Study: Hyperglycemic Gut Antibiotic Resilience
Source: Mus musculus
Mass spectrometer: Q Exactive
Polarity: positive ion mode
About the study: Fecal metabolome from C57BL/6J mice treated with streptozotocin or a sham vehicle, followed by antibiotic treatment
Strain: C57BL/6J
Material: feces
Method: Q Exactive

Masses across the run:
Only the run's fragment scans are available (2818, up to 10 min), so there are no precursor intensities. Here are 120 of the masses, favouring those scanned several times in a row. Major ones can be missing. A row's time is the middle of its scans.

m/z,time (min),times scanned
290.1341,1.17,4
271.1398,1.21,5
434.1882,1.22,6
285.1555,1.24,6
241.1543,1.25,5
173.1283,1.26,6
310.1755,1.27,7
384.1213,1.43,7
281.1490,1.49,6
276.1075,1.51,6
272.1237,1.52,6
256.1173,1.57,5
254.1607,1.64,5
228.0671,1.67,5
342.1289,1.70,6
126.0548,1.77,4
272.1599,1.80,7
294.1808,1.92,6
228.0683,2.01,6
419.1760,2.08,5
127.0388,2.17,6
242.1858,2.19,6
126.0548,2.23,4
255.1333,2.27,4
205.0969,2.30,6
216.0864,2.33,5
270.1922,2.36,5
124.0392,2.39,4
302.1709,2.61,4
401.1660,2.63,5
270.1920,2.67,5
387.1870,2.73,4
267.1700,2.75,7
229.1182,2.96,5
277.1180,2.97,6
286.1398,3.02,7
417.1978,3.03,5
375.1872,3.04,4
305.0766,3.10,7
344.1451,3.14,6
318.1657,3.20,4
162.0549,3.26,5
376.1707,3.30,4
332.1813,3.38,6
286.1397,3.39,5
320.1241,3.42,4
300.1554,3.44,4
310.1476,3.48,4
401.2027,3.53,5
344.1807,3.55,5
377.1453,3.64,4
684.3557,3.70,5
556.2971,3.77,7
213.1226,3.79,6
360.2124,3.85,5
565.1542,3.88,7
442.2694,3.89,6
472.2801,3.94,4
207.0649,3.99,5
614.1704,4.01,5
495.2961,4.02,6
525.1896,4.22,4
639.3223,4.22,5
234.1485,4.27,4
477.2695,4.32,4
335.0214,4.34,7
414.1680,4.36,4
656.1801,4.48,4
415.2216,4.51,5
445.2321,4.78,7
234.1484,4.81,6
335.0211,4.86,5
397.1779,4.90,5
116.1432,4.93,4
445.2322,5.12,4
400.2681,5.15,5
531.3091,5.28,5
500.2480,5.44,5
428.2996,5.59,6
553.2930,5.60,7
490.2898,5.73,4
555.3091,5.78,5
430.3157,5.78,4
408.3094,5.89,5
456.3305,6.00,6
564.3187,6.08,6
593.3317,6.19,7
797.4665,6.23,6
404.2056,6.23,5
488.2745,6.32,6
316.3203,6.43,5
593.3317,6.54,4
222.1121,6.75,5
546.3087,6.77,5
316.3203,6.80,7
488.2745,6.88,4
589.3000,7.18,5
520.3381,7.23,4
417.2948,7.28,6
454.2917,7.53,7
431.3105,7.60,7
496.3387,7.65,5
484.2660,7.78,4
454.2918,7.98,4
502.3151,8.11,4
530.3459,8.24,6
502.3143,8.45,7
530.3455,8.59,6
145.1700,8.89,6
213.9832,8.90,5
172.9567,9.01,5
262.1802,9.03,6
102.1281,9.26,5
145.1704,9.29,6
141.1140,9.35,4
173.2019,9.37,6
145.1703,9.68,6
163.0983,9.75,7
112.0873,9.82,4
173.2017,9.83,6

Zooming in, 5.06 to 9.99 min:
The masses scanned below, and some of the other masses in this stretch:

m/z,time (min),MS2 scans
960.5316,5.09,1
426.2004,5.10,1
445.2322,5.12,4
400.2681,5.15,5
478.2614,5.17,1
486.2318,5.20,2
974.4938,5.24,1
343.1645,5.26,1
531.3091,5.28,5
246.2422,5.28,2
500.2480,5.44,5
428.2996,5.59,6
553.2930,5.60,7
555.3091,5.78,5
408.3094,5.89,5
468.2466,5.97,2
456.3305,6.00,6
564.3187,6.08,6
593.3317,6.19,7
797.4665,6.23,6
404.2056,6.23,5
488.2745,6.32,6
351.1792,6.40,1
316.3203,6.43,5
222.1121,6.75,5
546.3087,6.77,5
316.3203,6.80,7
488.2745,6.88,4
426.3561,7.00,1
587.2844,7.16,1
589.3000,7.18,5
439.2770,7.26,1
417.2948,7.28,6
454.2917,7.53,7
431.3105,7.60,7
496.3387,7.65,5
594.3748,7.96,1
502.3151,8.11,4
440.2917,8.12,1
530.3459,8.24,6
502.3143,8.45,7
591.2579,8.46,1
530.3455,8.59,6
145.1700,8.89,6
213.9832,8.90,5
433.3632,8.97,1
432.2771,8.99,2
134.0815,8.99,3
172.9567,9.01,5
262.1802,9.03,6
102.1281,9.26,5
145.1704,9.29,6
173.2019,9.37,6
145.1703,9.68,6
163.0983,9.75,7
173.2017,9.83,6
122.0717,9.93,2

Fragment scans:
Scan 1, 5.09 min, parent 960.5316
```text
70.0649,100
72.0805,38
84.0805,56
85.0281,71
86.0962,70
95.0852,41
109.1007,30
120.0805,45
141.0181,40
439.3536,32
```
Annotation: Small ions: 141.0181 C6H5O4+, 120.0805 C8H10N+, 109.1007 C8H13+, 95.0852 C7H11+, 86.0962 C5H12N+, 85.0281 C4H5O2+, 84.0805 C5H10N+, 72.0805 C4H10N+, 70.0649 C4H8N+. Often a marker: 120.0805 (phenylalanine immonium), 86.0962 (leucine or isoleucine immonium), 84.0805 (lysine or pipecolate immonium); isomers are possible. No confident formula. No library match.

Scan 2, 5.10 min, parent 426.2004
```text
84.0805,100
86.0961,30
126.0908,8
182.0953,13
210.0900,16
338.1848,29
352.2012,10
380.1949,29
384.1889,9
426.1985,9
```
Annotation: The ion is C23H28N3O5+.
Peak assignments:
- 426.1985: C23H28N3O5+ precursor
- 380.1949: C22H26N3O3+
- 352.2012: C21H26N3O2+
- 338.1848: C20H24N3O2+
- 210.0900: C14H12NO+
- 182.0953: C13H12N+
- 126.0908: C7H12NO+
- 86.0961: C5H12N+
- 84.0805: C5H10N+

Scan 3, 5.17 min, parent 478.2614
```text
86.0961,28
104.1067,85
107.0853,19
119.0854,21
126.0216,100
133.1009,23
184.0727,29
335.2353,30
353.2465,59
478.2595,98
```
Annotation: Ion formula probably C26H40NO5S+.
Peak assignments:
- 478.2595: C26H40NO5S+ precursor
- 353.2465: C24H33O2+
- 335.2353: C24H31O+
- 133.1009: C10H13+
- 126.0216: C2H8NO3S+
- 119.0854: C9H11+
- 107.0853: C8H11+
- 104.1067: C5H14NO+
- 86.0961: C5H12N+

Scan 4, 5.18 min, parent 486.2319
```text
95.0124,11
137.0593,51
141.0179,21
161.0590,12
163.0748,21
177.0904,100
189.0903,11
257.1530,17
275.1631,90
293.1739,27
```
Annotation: Likely formula C23H32O10 ([M+NH4]+, ion C23H36NO10+).
Peak assignments:
- 293.1739: C17H25O4+
- 275.1631: C17H23O3+
- 257.1530: C17H21O2+
- 189.0903: C12H13O2+
- 177.0904: C11H13O2+
- 163.0748: C10H11O2+
- 161.0590: C10H9O2+
- 141.0179: C6H5O4+
- 137.0593: C8H9O2+
- 95.0124: C5H3O2+

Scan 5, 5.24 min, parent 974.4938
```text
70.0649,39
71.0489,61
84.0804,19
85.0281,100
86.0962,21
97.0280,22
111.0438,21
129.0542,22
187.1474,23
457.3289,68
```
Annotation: The ion is C47H76NO20+. Class: Prenol lipids.
Peak assignments:
- 457.3289: C29H45O4+
- 187.1474: C14H19+
- 129.0542: C6H9O3+
- 111.0438: C6H7O2+
- 97.0280: C5H5O2+
- 85.0281: C4H5O2+
- 71.0489: C4H7O+

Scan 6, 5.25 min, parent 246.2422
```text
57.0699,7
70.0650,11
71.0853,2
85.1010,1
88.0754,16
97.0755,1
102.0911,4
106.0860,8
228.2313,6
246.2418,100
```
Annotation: The ion is C14H32NO2+.
Peak assignments:
- 246.2418: C14H32NO2+ precursor
- 228.2313: C14H30NO+
- 85.1010: C6H13+
- 71.0853: C5H11+
- 57.0699: C4H9+

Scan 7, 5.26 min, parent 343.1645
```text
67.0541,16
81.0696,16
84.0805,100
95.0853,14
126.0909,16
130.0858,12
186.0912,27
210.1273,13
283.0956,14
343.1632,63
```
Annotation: Likely formula C19H22N2O4 ([M+H]+, ion C19H23N2O4+).
Peak assignments:
- 343.1632: C19H23N2O4+ precursor
- 283.0956: C17H15O4+
- 210.1273: C15H16N+
- 186.0912: C12H12NO+
- 130.0858: C6H12NO2+
- 126.0909: C7H12NO+
- 95.0853: C7H11+
- 84.0805: C5H10N+
- 81.0696: C6H9+
- 67.0541: C5H7+

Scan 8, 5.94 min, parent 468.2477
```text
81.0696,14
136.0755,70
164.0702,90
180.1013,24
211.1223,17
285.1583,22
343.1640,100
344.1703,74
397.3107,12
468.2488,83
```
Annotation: Small ions: 136.0755 C8H10NO+, 81.0696 C6H9+. Often a marker: 136.0755 (tyrosine immonium); isomers are possible. No confident formula. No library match.

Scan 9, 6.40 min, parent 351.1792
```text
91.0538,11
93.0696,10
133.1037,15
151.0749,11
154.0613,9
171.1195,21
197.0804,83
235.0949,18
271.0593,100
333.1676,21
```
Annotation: Ion formula probably C19H27O6+.
Peak assignments:
- 333.1676: C19H25O5+
- 235.0949: C13H15O4+
- 197.0804: C10H13O4+
- 151.0749: C9H11O2+
- 93.0696: C7H9+
- 91.0538: C7H7+

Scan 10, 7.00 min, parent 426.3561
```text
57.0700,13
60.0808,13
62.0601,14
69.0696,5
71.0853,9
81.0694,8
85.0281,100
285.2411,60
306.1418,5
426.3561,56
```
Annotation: The ion is C25H48NO4+.
Peak assignments:
- 426.3561: C25H48NO4+ precursor
- 285.2411: C17H33O3+
- 85.0281: C4H5O2+
- 81.0694: C6H9+
- 71.0853: C5H11+
- 69.0696: C5H9+
- 62.0601: C2H8NO+
- 60.0808: C3H10N+
- 57.0700: C4H9+

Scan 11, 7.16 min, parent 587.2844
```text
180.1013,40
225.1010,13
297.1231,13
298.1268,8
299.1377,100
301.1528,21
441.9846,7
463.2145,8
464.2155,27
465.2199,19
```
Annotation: Likely formula C33H38N4O6 ([M+H]+, ion C33H39N4O6+).
Structure candidates for C33H38N4O6 [M+H]+, most likely first:
- C=CC1=C(C)C(=Cc2[nH]c(Cc3[nH]c(CC4NC(=O)C(C)=C4C=C)c(C)c3CCC(=O)O)c(CCC(=O)O)c2C)NC1=O 0.46
- C=CC1=C(C)C(=Cc2[nH]c(Cc3[nH]c(CC4NC(=O)C(C)=C4C=C)c(C)c3CCOC=O)c(CCC(=O)O)c2C)NC1=O 0.04
- C=CC1=C(C)C(Cc2[nH]c(C3CC(=O)c4c3[nH]c(Cc3[nH]c(C=O)c(C)c3CCO)c4C)c(CCC(=O)O)c2C)NC1=O 0.03
- not listed 0.47
Peak assignments:
- 464.2155: C26H30N3O5+
- 301.1528: C17H21N2O3+
- 299.1377: C17H19N2O3+
- 298.1268: C14H20NO6+
- 297.1231: C17H17N2O3+
- 225.1010: C14H13N2O+
- 180.1013: C10H14NO2+

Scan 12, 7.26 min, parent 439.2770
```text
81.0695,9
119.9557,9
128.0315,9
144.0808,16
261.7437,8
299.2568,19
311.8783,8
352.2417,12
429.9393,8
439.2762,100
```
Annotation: The ion is C21H40N2NaO6+. This ion alone may not settle the call.

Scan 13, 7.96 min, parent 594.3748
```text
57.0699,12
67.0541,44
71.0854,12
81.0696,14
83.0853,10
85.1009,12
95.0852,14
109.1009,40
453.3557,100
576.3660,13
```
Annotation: A weak lead: PE 24:1;O, C29H56NO9P, [M+H]+.
Peak assignments:
- 576.3660: C29H55NO8P+
- 453.3557: C27H49O5+
- 109.1009: C8H13+
- 95.0852: C7H11+
- 85.1009: C6H13+
- 83.0853: C6H11+
- 81.0696: C6H9+
- 71.0854: C5H11+
- 67.0541: C5H7+
- 57.0699: C4H9+

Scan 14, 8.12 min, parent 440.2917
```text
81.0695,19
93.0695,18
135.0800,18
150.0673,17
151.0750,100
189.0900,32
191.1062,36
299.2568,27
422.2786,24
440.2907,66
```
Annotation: Candidate ion formulas, none certain: C24H43NO4P+, score 0.66; C26H38N3O3+, score 0.32. Top candidate: [M+H]+ of C24H42NO4P. Under C24H43NO4P+: assigned ions: 135.0800 C9H11O+, 93.0695 C7H9+, 81.0695 C6H9+. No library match.

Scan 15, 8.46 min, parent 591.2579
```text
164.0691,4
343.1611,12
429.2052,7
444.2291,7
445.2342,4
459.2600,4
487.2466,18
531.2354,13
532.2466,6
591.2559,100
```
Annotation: Ion formula probably C32H40NaO9+. This scan alone may not settle the call.
Peak assignments:
- 591.2559: C32H40NaO9+ precursor
- 487.2466: C31H35O5+
- 444.2291: C29H32O4+•
- 429.2052: C28H29O4+

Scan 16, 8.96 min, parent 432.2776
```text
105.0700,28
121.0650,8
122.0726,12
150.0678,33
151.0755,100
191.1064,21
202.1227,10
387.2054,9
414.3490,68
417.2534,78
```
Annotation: Small ions: 151.0755 C9H11O2+, 121.0650 C8H9O+, 105.0700 C8H9+. No confident formula. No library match.

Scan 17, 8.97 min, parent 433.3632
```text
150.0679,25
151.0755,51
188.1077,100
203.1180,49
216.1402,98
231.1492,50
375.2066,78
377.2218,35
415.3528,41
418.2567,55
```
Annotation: Precursor loses H2O to 415.3528. Small ions: 151.0755 C9H11O2+. No confident formula. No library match.

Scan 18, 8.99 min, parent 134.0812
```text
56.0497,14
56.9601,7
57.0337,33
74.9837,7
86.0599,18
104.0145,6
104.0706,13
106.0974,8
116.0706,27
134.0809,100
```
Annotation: Likely formula C5H11NO3 ([M+H]+, ion C5H12NO3+).
Structure candidates for C5H11NO3 [M+H]+, most likely first:
- [4-(hydroxymethyl)-1,3-oxazolidin-4-yl]methanol, OCC1(CO)COCN1 0.07
- 6-amino-1,3-dioxepan-5-ol, NC1COCOCC1O 0.04
- not listed 0.89
Peak assignments:
- 134.0809: C5H12NO3+ precursor
- 116.0706: C5H10NO2+
- 104.0706: C4H10NO2+
- 86.0599: C4H8NO+
- 57.0337: C3H5O+
- 56.0497: C3H6N+

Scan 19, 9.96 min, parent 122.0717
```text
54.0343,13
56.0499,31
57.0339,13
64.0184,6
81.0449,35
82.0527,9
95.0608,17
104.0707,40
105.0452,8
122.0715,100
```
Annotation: Precursor loses NH3 to 105.0452, HCN to 95.0608. Small ions: 95.0608 C5H7N2+, 81.0449 C4H5N2+, 64.0184 C4H2N+, 57.0339 C3H5O+, 54.0343 C3H4N+. No confident formula. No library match.

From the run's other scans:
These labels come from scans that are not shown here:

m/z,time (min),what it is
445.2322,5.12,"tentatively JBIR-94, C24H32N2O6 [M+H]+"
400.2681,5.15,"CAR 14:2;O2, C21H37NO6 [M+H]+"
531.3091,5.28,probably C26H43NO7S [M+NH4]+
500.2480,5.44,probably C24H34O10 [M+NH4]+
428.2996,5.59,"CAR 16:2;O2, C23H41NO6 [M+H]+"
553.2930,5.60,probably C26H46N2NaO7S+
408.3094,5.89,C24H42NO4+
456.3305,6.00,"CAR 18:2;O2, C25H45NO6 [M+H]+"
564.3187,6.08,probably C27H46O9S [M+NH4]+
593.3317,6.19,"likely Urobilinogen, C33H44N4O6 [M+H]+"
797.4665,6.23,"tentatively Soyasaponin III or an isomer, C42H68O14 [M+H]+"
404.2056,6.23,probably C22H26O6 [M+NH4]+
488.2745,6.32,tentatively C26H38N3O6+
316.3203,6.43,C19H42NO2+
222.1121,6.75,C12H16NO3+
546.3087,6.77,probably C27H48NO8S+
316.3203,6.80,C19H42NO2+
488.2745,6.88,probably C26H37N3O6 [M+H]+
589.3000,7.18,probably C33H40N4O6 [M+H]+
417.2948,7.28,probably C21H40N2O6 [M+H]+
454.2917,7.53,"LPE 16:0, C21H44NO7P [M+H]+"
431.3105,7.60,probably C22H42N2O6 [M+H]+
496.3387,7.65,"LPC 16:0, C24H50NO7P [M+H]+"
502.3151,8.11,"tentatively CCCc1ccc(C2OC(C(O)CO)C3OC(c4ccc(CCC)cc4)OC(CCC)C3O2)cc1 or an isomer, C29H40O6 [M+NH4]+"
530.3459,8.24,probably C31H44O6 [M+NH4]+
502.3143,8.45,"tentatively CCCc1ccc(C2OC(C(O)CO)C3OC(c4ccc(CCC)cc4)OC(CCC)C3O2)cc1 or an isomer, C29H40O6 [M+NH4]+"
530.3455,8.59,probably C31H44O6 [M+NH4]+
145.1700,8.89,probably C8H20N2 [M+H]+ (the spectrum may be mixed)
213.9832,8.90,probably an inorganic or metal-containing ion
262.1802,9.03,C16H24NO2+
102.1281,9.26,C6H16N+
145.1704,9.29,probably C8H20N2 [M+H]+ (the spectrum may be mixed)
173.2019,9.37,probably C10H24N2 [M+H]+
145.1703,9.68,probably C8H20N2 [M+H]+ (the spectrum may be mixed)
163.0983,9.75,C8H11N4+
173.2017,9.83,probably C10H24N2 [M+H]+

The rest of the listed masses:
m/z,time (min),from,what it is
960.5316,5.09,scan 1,unknown
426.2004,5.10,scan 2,C23H28N3O5+
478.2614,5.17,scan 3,tentatively C26H40NO5S+
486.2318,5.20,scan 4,probably C23H32O10 [M+NH4]+
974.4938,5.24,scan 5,C47H76NO20+
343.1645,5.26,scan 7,probably C19H22N2O4 [M+H]+
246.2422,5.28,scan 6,C14H32NO2+
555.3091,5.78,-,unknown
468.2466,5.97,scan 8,unknown
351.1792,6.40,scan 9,tentatively C19H27O6+
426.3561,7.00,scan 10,C25H48NO4+
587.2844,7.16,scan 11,probably C33H38N4O6 [M+H]+
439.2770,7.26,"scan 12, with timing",probably [M+Na]+ of the molecule that gives 417.2948 (C21H40N2O6)
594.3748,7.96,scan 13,"tentatively PE 24:1;O, C29H56NO9P [M+H]+"
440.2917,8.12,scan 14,unknown
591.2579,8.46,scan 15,tentatively C32H40NaO9+
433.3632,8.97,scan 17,unknown
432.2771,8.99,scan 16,unknown
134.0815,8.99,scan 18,probably C5H11NO3 [M+H]+
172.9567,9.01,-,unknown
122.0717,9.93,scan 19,unknown

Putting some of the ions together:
- At 7.28 min, 2 masses probably come from one molecule, C21H40N2O6: 417.2948 [M+H]+ and 439.2770 [M+Na]+.